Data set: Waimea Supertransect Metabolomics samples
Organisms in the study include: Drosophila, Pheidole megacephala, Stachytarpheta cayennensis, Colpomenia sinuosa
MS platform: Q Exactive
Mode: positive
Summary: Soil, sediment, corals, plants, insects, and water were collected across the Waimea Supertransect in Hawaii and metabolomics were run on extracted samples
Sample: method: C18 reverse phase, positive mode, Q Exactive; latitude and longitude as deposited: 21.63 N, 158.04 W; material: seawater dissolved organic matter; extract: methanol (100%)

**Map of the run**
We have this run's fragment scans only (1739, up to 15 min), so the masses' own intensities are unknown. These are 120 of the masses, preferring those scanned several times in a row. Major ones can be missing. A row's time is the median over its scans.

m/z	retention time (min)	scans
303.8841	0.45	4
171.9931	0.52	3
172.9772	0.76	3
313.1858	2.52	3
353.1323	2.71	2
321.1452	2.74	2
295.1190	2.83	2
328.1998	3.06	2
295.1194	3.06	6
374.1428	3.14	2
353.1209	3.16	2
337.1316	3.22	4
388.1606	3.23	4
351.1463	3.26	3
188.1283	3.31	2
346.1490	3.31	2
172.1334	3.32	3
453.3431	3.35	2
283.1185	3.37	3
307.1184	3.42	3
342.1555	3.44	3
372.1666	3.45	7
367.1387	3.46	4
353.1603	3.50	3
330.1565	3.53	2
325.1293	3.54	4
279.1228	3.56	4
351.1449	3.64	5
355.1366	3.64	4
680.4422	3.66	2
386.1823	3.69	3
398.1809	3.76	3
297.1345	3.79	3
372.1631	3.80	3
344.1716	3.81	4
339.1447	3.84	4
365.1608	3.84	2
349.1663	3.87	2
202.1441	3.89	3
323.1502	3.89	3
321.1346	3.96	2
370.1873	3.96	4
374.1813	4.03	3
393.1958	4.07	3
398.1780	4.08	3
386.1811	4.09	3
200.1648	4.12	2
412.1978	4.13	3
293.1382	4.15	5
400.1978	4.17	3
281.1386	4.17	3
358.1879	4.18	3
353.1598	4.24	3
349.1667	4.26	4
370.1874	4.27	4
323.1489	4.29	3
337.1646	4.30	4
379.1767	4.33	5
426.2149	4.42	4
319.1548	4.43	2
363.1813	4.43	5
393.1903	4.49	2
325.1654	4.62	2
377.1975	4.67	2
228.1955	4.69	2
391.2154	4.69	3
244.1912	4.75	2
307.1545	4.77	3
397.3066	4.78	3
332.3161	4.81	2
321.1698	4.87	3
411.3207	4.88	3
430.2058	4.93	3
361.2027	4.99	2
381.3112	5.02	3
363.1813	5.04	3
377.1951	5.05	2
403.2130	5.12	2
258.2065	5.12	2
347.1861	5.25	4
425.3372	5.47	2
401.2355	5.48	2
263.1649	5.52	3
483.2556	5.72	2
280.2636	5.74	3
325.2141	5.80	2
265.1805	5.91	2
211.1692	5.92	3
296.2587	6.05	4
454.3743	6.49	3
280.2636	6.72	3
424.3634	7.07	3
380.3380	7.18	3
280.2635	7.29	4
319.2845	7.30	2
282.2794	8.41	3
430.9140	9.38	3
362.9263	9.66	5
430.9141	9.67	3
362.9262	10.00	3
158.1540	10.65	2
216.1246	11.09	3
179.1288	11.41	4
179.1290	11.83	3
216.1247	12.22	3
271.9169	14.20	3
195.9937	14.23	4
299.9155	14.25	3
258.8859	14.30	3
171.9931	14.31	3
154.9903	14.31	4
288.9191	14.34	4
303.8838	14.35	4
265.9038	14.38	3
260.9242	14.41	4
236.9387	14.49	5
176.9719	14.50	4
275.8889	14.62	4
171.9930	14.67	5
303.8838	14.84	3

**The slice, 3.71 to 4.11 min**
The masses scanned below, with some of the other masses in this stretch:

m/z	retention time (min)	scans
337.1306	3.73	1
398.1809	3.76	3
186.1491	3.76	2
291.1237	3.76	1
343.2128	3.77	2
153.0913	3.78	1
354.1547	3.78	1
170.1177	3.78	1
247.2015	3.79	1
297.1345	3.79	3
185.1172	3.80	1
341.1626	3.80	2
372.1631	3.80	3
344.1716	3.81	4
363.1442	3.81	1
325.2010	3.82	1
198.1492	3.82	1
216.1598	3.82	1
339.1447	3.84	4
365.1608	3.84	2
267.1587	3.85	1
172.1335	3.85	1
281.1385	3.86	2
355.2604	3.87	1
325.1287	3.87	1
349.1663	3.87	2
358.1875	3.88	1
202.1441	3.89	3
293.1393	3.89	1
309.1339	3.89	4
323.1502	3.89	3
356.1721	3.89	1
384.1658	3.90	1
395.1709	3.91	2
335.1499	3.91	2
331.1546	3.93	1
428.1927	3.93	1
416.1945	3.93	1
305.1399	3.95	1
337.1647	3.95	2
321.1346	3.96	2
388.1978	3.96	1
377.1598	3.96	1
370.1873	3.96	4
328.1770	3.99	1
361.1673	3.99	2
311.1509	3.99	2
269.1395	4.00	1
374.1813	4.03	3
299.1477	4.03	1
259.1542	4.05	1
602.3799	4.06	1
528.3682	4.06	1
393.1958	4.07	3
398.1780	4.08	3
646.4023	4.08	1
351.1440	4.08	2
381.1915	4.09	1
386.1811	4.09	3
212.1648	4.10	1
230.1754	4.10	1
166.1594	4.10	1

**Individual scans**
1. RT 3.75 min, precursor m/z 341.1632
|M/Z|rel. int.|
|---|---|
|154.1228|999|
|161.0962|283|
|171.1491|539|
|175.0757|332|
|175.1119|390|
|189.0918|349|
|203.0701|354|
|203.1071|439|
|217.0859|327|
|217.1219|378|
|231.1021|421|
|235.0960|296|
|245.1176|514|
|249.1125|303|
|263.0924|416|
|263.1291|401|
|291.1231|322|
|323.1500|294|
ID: Reads as metal adduct ion. Confidence 0.54.

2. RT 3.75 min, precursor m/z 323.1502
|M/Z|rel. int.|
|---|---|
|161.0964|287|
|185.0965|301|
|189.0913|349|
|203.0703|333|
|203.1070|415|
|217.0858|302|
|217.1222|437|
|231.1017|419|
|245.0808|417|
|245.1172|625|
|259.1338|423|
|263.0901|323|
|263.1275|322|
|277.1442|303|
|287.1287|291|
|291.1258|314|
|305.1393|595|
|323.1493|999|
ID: Ion C17H23O6+, likely [M+H]+ of C17H22O6; structure open. Confidence 0.86.
Assigned peaks: 323.1493 precursor; 305.1393 C17H21O5+ loss of H2O; 291.1258 C16H19O5+ loss of CH4O; 287.1287 C17H19O4+ loss of 2 H2O; 277.1442 C16H21O4+ loss of CH2O2; 263.1275 C15H19O4+ loss of C2H4O2; 259.1338 C16H19O3+ loss of CH2O2 + H2O; 245.1172 C15H17O3+ loss of C2H6O3; 245.0808 C14H13O4+; 231.1017 C14H15O3+ loss of C3H8O3; 217.1222 C14H17O2+; 217.0858 C13H13O3+; 203.1070 C13H15O2+; 203.0703 C12H11O3+; 189.0913 C12H13O2+; 185.0965 C13H13O+; 161.0964 C11H13O+

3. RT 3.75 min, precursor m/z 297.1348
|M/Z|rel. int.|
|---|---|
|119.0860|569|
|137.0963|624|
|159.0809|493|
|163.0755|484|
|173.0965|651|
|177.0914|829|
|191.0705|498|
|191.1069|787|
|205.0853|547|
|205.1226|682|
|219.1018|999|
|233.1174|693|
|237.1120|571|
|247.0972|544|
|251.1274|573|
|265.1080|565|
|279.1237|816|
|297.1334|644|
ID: Ion C15H21O6+, likely [M+H]+ of C15H20O6; structure open. Confidence 0.80.
Assigned peaks: 297.1334 precursor; 279.1237 C15H19O5+ loss of H2O; 265.1080 C14H17O5+ loss of CH4O; 251.1274 C14H19O4+ loss of CH2O2; 247.0972 C14H15O4+; 237.1120 C13H17O4+ loss of C2H4O2; 233.1174 C14H17O3+ loss of CH2O2 + H2O; 219.1018 C13H15O3+ loss of C2H6O3; 205.1226 C13H17O2+ loss of C2H4O4; 191.1069 C12H15O2+; 191.0705 C11H11O3+; 177.0914 C11H13O2+; 173.0965 C12H13O+; 163.0755 C10H11O2+; 159.0809 C11H11O+; 137.0963 C9H13O+; 119.0860 C9H11+

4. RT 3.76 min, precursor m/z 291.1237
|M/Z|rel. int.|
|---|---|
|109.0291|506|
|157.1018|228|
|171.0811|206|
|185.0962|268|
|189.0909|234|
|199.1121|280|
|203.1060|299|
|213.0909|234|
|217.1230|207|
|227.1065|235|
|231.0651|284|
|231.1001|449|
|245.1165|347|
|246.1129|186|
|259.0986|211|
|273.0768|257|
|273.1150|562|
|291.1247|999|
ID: The ion is C16H19O5+. Confidence 0.99.
Assigned peaks: 291.1247 precursor; 273.1150 C16H17O4+ loss of H2O; 259.0986 C15H15O4+ loss of CH4O; 231.0651 C13H11O4+ loss of C3H8O; 227.1065 C15H15O2+ loss of CH2O2 + H2O; 217.1230 C14H17O2+ loss of C2H2O3; 213.0909 C14H13O2+ loss of C2H6O3; 199.1121 C14H15O+ loss of C2H4O4; 189.0909 C12H13O2+; 185.0962 C13H13O+; 171.0811 C12H11O+; 157.1018 C12H13+; 109.0291 C6H5O2+

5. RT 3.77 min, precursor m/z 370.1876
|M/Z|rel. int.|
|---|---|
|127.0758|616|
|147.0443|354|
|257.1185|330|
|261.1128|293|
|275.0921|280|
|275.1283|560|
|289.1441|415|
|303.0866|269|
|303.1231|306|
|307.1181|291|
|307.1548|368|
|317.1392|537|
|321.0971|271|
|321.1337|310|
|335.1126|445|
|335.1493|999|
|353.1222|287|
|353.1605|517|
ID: Probably not a sample metabolite as such: calcium adduct ion, CaC17H32NO5+. Confidence 0.62.

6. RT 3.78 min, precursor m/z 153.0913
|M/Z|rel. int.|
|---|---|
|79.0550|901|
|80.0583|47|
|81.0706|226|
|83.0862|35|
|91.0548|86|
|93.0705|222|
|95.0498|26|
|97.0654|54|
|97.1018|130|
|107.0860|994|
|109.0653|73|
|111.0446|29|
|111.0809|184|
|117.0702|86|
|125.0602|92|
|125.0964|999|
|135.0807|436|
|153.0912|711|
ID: The ion is C9H13O2+. Possibly formed in the source. Confidence 1.00.
Assigned peaks: 153.0912 precursor; 135.0807 C9H11O+ loss of H2O; 125.0964 C8H13O+ loss of CO; 125.0602 C7H9O2+ loss of C2H4; 117.0702 C9H9+ loss of 2 H2O; 111.0809 C7H11O+ loss of C2H2O; 109.0653 C7H9O+ loss of C2H4O; 107.0860 C8H11+ loss of CH2O2; 97.1018 C7H13+ loss of C2O2; 97.0654 C6H9O+ loss of C3H4O; 93.0705 C7H9+ loss of C2H4O2; 91.0548 C7H7+ loss of C2H6O2; 81.0706 C6H9+ loss of C3H4O2; 79.0550 C6H7+ loss of C3H6O2

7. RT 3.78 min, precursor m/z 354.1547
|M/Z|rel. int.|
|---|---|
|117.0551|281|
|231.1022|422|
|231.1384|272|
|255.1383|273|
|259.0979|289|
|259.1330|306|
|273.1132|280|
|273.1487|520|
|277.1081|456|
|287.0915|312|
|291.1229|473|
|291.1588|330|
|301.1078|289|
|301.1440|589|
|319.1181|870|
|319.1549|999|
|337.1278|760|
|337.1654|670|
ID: The ion is C17H24NO7+. Another ion of the same compound would help confirm this. Confidence 0.92.
Assigned peaks: 337.1278 C17H21O7+ loss of NH3; 319.1181 C17H19O6+ loss of H2O + NH3; 301.1078 C17H17O5+ loss of 2 H2O + NH3; 291.1229 C16H19O5+ loss of CH5NO2; 287.0915 C16H15O5+; 277.1081 C15H17O5+ loss of C2H7NO2; 273.1132 C16H17O4+; 259.1330 C16H19O3+ loss of CH5NO4; 259.0979 C15H15O4+; 231.1384 C15H19O2+; 231.1022 C14H15O3+; 117.0551 C5H9O3+

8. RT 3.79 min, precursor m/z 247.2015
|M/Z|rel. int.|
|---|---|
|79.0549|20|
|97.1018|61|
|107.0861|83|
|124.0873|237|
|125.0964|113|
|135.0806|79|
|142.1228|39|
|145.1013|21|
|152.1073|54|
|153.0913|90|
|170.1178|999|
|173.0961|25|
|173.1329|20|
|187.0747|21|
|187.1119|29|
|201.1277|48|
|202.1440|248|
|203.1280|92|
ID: Ion formula probably C12H27N2O3+. Confidence 0.63.
Assigned peaks: 202.1440 C10H20NO3+ loss of C2H7N; 170.1178 C9H16NO2+; 152.1073 C9H14NO+; 135.0806 C9H11O+; 125.0964 C8H13O+; 107.0861 C8H11+; 97.1018 C7H13+

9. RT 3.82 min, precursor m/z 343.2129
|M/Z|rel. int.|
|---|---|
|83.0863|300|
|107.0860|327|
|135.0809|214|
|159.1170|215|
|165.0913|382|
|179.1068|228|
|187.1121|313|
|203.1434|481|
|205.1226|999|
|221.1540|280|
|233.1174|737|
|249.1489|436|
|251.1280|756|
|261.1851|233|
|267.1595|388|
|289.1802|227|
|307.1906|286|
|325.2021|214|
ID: Ion formula probably C18H31O6+. Confidence 0.81.
Assigned peaks: 325.2021 C18H29O5+ loss of H2O; 307.1906 C18H27O4+ loss of 2 H2O; 289.1802 C18H25O3+ loss of 3 H2O; 267.1595 C15H23O4+ loss of C3H8O2; 261.1851 C17H25O2+; 249.1489 C15H21O3+; 221.1540 C14H21O2+; 187.1121 C13H15O+; 179.1068 C11H15O2+; 165.0913 C10H13O2+; 159.1170 C12H15+; 135.0809 C9H11O+; 107.0860 C8H11+; 83.0863 C6H11+

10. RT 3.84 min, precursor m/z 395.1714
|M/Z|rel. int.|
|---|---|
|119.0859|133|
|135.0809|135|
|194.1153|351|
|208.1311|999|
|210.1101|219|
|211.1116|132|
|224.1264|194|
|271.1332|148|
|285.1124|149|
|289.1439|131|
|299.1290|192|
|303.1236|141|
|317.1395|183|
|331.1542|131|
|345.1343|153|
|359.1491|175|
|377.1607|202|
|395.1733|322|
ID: Ion formula probably C20H27O8+. Confidence 0.81.
Assigned peaks: 395.1733 precursor; 377.1607 C20H25O7+ loss of H2O; 359.1491 C20H23O6+ loss of 2 H2O; 345.1343 C19H21O6+; 331.1542 C19H23O5+ loss of CH2O2 + H2O; 317.1395 C18H21O5+ loss of C2H6O3; 303.1236 C17H19O5+ loss of C3H8O3; 299.1290 C18H19O4+; 289.1439 C17H21O4+; 285.1124 C17H17O4+; 271.1332 C17H19O3+; 211.1116 C15H15O+; 135.0809 C9H11O+; 119.0859 C9H11+

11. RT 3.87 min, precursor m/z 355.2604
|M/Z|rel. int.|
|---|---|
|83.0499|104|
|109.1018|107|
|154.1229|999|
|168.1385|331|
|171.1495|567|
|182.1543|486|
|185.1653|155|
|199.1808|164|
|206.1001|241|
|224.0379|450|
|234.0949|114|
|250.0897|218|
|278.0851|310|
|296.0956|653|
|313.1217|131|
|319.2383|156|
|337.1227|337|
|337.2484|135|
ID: Fragments with one fitting formula: 109.1018 C8H13+, 83.0499 C5H7O+. Formula: undetermined. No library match.

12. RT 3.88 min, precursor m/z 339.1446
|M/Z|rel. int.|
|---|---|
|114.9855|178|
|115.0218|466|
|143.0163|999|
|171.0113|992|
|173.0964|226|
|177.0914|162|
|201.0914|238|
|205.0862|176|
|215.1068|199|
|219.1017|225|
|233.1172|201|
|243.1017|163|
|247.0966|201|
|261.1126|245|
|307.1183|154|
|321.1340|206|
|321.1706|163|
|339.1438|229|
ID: Probably not a sample metabolite as such: calcium adduct ion, CaC11H27N2O7+. Confidence 0.55.

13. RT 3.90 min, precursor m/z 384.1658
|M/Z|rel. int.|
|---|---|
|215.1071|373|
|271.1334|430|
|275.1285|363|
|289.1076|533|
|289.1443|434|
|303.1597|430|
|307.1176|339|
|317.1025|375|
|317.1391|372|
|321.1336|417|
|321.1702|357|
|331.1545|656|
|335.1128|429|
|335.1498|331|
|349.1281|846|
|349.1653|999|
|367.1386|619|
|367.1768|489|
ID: Ion C18H26NO8+, likely [M+NH4]+ of C18H22O8; structure open. Confidence 0.98.
Assigned peaks: 367.1386 C18H23O8+ loss of NH3; 349.1281 C18H21O7+ loss of H2O + NH3; 335.1128 C17H19O7+; 321.1336 C17H21O6+ loss of CH5NO2; 317.1025 C17H17O6+; 307.1176 C16H19O6+ loss of C2H7NO2; 289.1443 C17H21O4+ loss of CH5NO4; 289.1076 C16H17O5+; 275.1285 C16H19O4+; 271.1334 C17H19O3+; 215.1071 C14H15O2+

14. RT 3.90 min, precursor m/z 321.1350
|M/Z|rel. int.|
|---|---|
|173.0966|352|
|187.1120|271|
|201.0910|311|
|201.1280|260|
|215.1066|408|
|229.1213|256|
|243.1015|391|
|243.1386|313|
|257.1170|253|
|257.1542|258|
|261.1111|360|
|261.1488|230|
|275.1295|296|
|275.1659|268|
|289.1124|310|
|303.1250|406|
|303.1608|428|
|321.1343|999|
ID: Ion formula probably C17H21O6+. This scan alone may not settle the call. Confidence 0.84.
Assigned peaks: 321.1343 precursor; 303.1250 C17H19O5+ loss of H2O; 275.1295 C16H19O4+ loss of CH2O2; 257.1170 C16H17O3+ loss of CH2O2 + H2O; 243.1386 C16H19O2+ loss of CH2O4; 243.1015 C15H15O3+ loss of C2H6O3; 215.1066 C14H15O2+; 201.1280 C14H17O+; 201.0910 C13H13O2+; 187.1120 C13H15O+; 173.0966 C12H13O+

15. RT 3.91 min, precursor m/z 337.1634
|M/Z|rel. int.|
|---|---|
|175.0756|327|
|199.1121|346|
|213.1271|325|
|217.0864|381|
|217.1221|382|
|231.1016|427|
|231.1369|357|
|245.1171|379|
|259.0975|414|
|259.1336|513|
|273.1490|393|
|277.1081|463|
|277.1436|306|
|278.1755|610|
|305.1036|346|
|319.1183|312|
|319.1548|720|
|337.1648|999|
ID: Probably not a sample metabolite as such: calcium adduct ion, CaC18H30OCl+. Confidence 0.55.

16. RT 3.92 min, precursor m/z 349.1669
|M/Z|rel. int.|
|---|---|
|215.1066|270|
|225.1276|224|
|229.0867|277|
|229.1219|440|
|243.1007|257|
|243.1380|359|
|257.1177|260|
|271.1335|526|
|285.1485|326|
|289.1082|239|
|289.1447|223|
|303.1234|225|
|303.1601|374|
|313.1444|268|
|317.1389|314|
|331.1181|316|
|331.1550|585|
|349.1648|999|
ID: Ion C19H25O6+, likely [M+H]+ of C19H24O6; structure open. Confidence 0.71.
Assigned peaks: 349.1648 precursor; 331.1550 C19H23O5+ loss of H2O; 317.1389 C18H21O5+ loss of CH4O; 313.1444 C19H21O4+ loss of 2 H2O; 303.1601 C18H23O4+ loss of CH2O2; 303.1234 C17H19O5+ loss of C2H6O; 289.1447 C17H21O4+ loss of C2H4O2; 289.1082 C16H17O5+ loss of C3H8O; 285.1485 C18H21O3+ loss of CH2O2 + H2O; 271.1335 C17H19O3+ loss of C2H6O3; 257.1177 C16H17O3+ loss of C3H8O3; 243.1380 C16H19O2+; 229.1219 C15H17O2+; 229.0867 C14H13O3+; 225.1276 C16H17O+; 215.1066 C14H15O2+

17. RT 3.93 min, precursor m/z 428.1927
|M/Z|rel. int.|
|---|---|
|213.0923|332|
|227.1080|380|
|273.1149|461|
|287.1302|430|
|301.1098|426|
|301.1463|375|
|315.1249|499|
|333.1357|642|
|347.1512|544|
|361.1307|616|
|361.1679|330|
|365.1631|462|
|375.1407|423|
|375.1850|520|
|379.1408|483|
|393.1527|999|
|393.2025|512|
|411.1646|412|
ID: Reads as metal adduct ion. Confidence 0.69.

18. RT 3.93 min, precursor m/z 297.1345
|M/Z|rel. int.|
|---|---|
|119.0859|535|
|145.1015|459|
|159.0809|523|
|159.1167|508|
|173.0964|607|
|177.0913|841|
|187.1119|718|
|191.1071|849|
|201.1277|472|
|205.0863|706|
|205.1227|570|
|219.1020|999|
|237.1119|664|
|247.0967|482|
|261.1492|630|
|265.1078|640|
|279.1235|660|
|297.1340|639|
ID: Ion C15H21O6+, likely [M+H]+ of C15H20O6; structure open. Confidence 0.80.
Assigned peaks: 297.1340 precursor; 279.1235 C15H19O5+ loss of H2O; 265.1078 C14H17O5+ loss of CH4O; 247.0967 C14H15O4+; 237.1119 C13H17O4+ loss of C2H4O2; 219.1020 C13H15O3+ loss of C2H6O3; 205.1227 C13H17O2+ loss of C2H4O4; 205.0863 C12H13O3+ loss of C3H8O3; 201.1277 C14H17O+ loss of CH4O5; 191.1071 C12H15O2+; 187.1119 C13H15O+; 177.0913 C11H13O2+; 173.0964 C12H13O+; 159.1167 C12H15+; 159.0809 C11H11O+; 145.1015 C11H13+; 119.0859 C9H11+

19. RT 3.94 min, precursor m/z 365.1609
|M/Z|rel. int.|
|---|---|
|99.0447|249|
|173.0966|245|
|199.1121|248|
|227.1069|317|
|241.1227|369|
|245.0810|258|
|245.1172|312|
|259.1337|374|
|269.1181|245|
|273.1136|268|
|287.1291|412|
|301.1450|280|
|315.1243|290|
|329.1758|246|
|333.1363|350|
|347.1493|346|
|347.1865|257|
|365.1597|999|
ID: Ion C19H25O7+, likely [M+H]+ of C19H24O7; structure open. Confidence 0.86.
Assigned peaks: 365.1597 precursor; 347.1493 C19H23O6+ loss of H2O; 333.1363 C18H21O6+ loss of CH4O; 315.1243 C18H19O5+; 301.1450 C18H21O4+ loss of CH2O2 + H2O; 287.1291 C17H19O4+ loss of C2H6O3; 273.1136 C16H17O4+ loss of C3H8O3; 269.1181 C17H17O3+; 259.1337 C16H19O3+; 245.1172 C15H17O3+; 245.0810 C14H13O4+; 241.1227 C16H17O2+; 227.1069 C15H15O2+; 199.1121 C14H15O+; 173.0966 C12H13O+; 99.0447 C5H7O2+

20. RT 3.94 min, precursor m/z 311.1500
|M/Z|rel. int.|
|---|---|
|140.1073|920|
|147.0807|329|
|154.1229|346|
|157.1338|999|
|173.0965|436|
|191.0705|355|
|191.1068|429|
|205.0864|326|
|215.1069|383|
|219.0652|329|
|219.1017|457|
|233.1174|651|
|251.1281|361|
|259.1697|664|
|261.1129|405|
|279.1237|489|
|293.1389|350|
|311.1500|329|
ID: Ion C16H23O6+, likely [M+H]+ of C16H22O6; structure open. Confidence 0.78.
Assigned peaks: 311.1500 precursor; 293.1389 C16H21O5+ loss of H2O; 279.1237 C15H19O5+ loss of CH4O; 261.1129 C15H17O4+; 251.1281 C14H19O4+ loss of C2H4O2; 233.1174 C14H17O3+ loss of C2H6O3; 219.1017 C13H15O3+ loss of C3H8O3; 215.1069 C14H15O2+; 205.0864 C12H13O3+; 191.1068 C12H15O2+; 191.0705 C11H11O3+; 173.0965 C12H13O+; 147.0807 C10H11O+

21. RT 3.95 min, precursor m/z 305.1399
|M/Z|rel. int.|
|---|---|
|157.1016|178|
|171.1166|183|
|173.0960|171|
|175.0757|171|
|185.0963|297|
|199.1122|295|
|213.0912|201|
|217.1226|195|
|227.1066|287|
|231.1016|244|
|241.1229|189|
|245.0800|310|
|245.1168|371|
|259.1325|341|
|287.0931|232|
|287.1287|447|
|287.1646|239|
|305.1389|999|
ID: Elutes with scan 2, and together they fit one molecule, C17H22O6, as [M+H]+ there and [M+H-H2O]+ here. That would make the ion C17H21O5+.
Assigned peaks: 305.1389 precursor; 287.1287 C17H19O4+ loss of H2O; 259.1325 C16H19O3+ loss of CH2O2; 245.1168 C15H17O3+ loss of C2H4O2; 241.1229 C16H17O2+ loss of CH2O2 + H2O; 231.1016 C14H15O3+ loss of C3H6O2; 227.1066 C15H15O2+ loss of C2H6O3; 217.1226 C14H17O2+ loss of C3H4O3; 213.0912 C14H13O2+ loss of C3H8O3; 199.1122 C14H15O+; 185.0963 C13H13O+; 175.0757 C11H11O2+; 173.0960 C12H13O+; 171.1166 C13H15+; 157.1016 C12H13+

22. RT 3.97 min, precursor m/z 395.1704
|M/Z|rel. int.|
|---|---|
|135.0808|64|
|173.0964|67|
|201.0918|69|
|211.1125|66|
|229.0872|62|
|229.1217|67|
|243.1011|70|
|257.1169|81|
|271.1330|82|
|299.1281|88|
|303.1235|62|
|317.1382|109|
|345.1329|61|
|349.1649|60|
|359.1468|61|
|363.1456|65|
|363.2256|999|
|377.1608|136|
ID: Ion C20H27O8+, likely [M+H]+ of C20H26O8; structure open. Much of the strong signal is not assigned to this ion.

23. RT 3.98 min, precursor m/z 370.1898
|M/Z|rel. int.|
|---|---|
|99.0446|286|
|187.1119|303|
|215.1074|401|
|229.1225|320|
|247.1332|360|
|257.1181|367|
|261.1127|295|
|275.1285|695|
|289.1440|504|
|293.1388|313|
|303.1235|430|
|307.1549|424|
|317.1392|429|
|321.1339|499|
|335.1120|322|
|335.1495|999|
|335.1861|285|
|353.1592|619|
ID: Probably not a sample metabolite as such: calcium adduct ion, CaC17H32NO5+. Confidence 0.62.

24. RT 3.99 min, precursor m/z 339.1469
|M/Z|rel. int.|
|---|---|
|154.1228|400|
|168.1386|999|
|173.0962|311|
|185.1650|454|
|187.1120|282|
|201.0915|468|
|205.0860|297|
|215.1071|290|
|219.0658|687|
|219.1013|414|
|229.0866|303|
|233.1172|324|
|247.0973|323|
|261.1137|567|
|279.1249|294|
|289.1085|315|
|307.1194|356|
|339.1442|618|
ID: Ion C17H23O7+, likely [M+H]+ of C17H22O7; structure open. Confidence 0.84.
Assigned peaks: 339.1442 precursor; 307.1194 C16H19O6+ loss of CH4O; 289.1085 C16H17O5+; 279.1249 C15H19O5+ loss of C2H4O2; 261.1137 C15H17O4+ loss of C2H6O3; 247.0973 C14H15O4+ loss of C3H8O3; 233.1172 C14H17O3+; 229.0866 C14H13O3+; 219.1013 C13H15O3+; 219.0658 C12H11O4+; 215.1071 C14H15O2+; 205.0860 C12H13O3+; 201.0915 C13H13O2+; 187.1120 C13H15O+; 173.0962 C12H13O+

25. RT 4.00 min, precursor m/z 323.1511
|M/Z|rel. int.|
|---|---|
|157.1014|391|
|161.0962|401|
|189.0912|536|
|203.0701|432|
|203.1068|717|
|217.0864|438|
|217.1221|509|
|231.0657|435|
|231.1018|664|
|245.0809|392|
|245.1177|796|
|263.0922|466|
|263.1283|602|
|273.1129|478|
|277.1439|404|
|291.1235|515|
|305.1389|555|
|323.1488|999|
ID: Ion C17H23O6+, likely [M+H]+ of C17H22O6; structure open. Confidence 0.88.
Assigned peaks: 323.1488 precursor; 305.1389 C17H21O5+ loss of H2O; 291.1235 C16H19O5+ loss of CH4O; 277.1439 C16H21O4+ loss of CH2O2; 273.1129 C16H17O4+; 263.1283 C15H19O4+ loss of C2H4O2; 263.0922 C14H15O5+ loss of C3H8O; 245.1177 C15H17O3+ loss of C2H6O3; 245.0809 C14H13O4+; 231.1018 C14H15O3+ loss of C3H8O3; 217.1221 C14H17O2+; 217.0864 C13H13O3+; 203.1068 C13H15O2+; 203.0701 C12H11O3+; 189.0912 C12H13O2+; 161.0962 C11H13O+; 157.1014 C12H13+

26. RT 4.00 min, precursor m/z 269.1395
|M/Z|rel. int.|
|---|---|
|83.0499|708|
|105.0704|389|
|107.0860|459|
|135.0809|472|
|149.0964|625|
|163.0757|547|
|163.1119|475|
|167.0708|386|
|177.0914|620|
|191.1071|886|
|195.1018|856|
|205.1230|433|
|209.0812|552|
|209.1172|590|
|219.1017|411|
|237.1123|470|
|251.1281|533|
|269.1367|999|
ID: Neutral losses: CH2O2 + H2O to 205.1230, C6H10O5 to 107.0860. Fragments with one fitting formula: 107.0860 C8H11+, 105.0704 C8H9+, 83.0499 C5H7O+. Formula: undetermined. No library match.

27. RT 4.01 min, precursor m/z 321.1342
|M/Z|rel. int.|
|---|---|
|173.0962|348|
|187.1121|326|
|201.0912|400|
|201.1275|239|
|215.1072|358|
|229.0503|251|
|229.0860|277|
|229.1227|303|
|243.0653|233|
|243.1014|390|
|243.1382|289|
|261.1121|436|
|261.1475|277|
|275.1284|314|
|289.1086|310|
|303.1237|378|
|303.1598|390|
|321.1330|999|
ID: Ion formula probably C17H21O6+. This scan alone may not settle the call. Confidence 0.83.
Assigned peaks: 321.1330 precursor; 303.1237 C17H19O5+ loss of H2O; 289.1086 C16H17O5+ loss of CH4O; 275.1284 C16H19O4+ loss of CH2O2; 261.1121 C15H17O4+ loss of C2H4O2; 243.1382 C16H19O2+ loss of CH2O4; 243.1014 C15H15O3+ loss of C2H6O3; 243.0653 C14H11O4+; 229.1227 C15H17O2+ loss of C2H4O4; 229.0860 C14H13O3+ loss of C3H8O3; 215.1072 C14H15O2+; 201.1275 C14H17O+; 201.0912 C13H13O2+; 187.1121 C13H15O+; 173.0962 C12H13O+

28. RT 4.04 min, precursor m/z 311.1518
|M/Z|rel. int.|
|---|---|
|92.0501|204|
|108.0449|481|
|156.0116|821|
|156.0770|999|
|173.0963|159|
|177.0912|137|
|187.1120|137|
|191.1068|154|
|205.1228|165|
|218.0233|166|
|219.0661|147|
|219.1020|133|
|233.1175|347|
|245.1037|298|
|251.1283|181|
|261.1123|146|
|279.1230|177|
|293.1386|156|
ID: The ion at 156.0770 would be the monomer if this is a proton-bound dimer. Fragments with one fitting formula: 156.0770 C6H10N3O2+, 92.0501 C6H6N+. Formula: undetermined. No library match.

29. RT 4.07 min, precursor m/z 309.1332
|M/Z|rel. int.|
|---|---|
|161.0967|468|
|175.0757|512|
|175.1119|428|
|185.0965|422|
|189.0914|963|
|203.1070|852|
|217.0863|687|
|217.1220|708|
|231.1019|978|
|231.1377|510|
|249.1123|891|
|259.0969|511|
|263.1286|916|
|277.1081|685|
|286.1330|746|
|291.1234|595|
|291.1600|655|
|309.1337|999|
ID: The ion is C16H21O6+. Confidence 1.00.
Assigned peaks: 309.1337 precursor; 291.1234 C16H19O5+ loss of H2O; 277.1081 C15H17O5+ loss of CH4O; 263.1286 C15H19O4+ loss of CH2O2; 259.0969 C15H15O4+; 249.1123 C14H17O4+ loss of C2H4O2; 231.1377 C15H19O2+ loss of CH2O4; 231.1019 C14H15O3+ loss of C2H6O3; 217.1220 C14H17O2+ loss of C2H4O4; 217.0863 C13H13O3+ loss of C3H8O3; 203.1070 C13H15O2+; 189.0914 C12H13O2+; 185.0965 C13H13O+; 175.1119 C12H15O+; 175.0757 C11H11O2+; 161.0967 C11H13O+

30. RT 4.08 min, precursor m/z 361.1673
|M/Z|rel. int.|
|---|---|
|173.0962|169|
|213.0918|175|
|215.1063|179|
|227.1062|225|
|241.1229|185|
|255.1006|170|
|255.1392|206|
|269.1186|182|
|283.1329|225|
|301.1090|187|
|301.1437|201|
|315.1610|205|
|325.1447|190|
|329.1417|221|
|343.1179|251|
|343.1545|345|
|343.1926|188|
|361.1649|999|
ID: Ion formula probably C20H25O6+. Confidence 0.77.
Assigned peaks: 361.1649 precursor; 343.1545 C20H23O5+ loss of H2O; 329.1417 C19H21O5+ loss of CH4O; 325.1447 C20H21O4+ loss of 2 H2O; 315.1610 C19H23O4+ loss of CH2O2; 301.1437 C18H21O4+ loss of C2H4O2; 301.1090 C17H17O5+ loss of C3H8O; 283.1329 C18H19O3+ loss of C2H6O3; 269.1186 C17H17O3+ loss of C3H8O3; 255.1392 C17H19O2+; 241.1229 C16H17O2+; 227.1062 C15H15O2+; 215.1063 C14H15O2+; 213.0918 C14H13O2+; 173.0962 C12H13O+

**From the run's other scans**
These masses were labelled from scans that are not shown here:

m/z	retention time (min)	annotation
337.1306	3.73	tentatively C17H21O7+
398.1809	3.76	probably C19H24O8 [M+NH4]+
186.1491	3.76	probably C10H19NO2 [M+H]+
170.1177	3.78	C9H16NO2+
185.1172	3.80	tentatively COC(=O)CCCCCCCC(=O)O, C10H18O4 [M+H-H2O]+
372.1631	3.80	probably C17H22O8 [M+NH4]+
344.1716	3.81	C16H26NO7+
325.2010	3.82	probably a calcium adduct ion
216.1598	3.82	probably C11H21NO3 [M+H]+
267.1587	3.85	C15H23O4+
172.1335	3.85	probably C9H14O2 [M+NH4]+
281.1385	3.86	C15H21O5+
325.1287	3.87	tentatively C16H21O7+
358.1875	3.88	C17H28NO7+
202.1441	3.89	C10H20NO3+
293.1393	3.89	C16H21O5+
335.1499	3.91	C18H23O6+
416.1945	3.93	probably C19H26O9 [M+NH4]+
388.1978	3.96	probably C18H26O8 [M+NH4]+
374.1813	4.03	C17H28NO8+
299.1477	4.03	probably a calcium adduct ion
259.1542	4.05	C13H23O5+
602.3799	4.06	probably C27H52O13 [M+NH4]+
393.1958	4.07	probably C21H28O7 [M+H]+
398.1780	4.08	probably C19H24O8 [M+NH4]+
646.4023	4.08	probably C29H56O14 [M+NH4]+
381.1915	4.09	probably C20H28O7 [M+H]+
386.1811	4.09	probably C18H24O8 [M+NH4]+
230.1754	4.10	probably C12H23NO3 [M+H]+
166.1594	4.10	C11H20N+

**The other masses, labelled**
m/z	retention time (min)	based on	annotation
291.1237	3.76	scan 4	C16H19O5+
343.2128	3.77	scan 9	tentatively C18H31O6+
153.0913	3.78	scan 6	C9H13O2+
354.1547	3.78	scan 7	probably C17H24NO7+
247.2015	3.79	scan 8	tentatively C12H27N2O3+
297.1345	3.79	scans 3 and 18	probably C15H20O6 [M+H]+
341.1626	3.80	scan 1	probably a metal adduct ion
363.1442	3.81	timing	probably [M+H-H2O]+ of the molecule that gives 398.1809 (C19H24O8)
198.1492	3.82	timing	probably [M+H-H2O]+ of the molecule that gives 216.1598 (C11H21NO3)
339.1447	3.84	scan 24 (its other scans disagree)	probably C17H22O7 [M+H]+
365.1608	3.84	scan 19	probably C19H24O7 [M+H]+
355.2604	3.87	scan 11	not assigned
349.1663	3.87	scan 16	probably C19H24O6 [M+H]+
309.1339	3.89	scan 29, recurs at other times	C16H21O6+ (perhaps background, or a peak's tail)
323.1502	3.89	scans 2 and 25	probably C17H22O6 [M+H]+
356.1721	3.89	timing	probably [M+NH4]+ of the molecule that gives 339.1447 (C17H22O7)
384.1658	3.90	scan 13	probably C18H22O8 [M+NH4]+
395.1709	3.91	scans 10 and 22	probably C20H26O8 [M+H]+ (the spectrum may be mixed)
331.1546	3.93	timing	probably [M+H-H2O]+ of the molecule that gives 349.1663 (C19H24O6)
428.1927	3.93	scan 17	probably a metal adduct ion
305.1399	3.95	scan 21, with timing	probably [M+H-H2O]+ of the molecule that gives 323.1502 (C17H22O6)
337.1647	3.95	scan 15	probably a calcium adduct ion
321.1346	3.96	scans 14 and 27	tentatively C17H21O6+
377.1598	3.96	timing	probably [M+H-H2O]+ of the molecule that gives 395.1709 (C20H26O8)
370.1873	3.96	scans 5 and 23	probably a calcium adduct ion
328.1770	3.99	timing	probably [M+NH4]+ of the molecule that gives 311.1509 (C16H22O6)
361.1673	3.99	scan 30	tentatively C20H25O6+
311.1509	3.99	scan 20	probably C16H22O6 [M+H]+
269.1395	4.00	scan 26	not assigned
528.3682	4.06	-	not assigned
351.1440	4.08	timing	probably [M+H-H2O]+ of the molecule that gives 386.1811 (C18H24O8)
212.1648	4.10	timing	probably [M+H-H2O]+ of the molecule that gives 230.1754 (C12H23NO3)

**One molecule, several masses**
- At 3.76 min, 2 masses probably come from one molecule, C19H24O8: 398.1809 [M+NH4]+ and 363.1442 [M+H-H2O]+.
- At 3.82 min, 2 masses probably come from one molecule, C11H21NO3: 216.1598 [M+H]+ and 198.1492 [M+H-H2O]+.
- At 3.84 min, 2 masses probably come from one molecule, C17H22O7: 339.1447 [M+H]+ and 356.1721 [M+NH4]+.
- At 3.87 min, 2 masses probably come from one molecule, C19H24O6: 349.1663 [M+H]+ and 331.1546 [M+H-H2O]+.
- At 3.89 min, 2 masses probably come from one molecule, C17H22O6: 323.1502 [M+H]+ and 305.1399 [M+H-H2O]+.
- At 3.91 min, 2 masses probably come from one molecule, C20H26O8: 395.1709 [M+H]+ and 377.1598 [M+H-H2O]+.
- At 3.99 min, 2 masses probably come from one molecule, C16H22O6: 311.1509 [M+H]+ and 328.1770 [M+NH4]+.
- At 4.09 min, 2 masses probably come from one molecule, C18H24O8: 386.1811 [M+NH4]+ and 351.1440 [M+H-H2O]+.
- At 4.10 min, 2 masses probably come from one molecule, C12H23NO3: 230.1754 [M+H]+ and 212.1648 [M+H-H2O]+.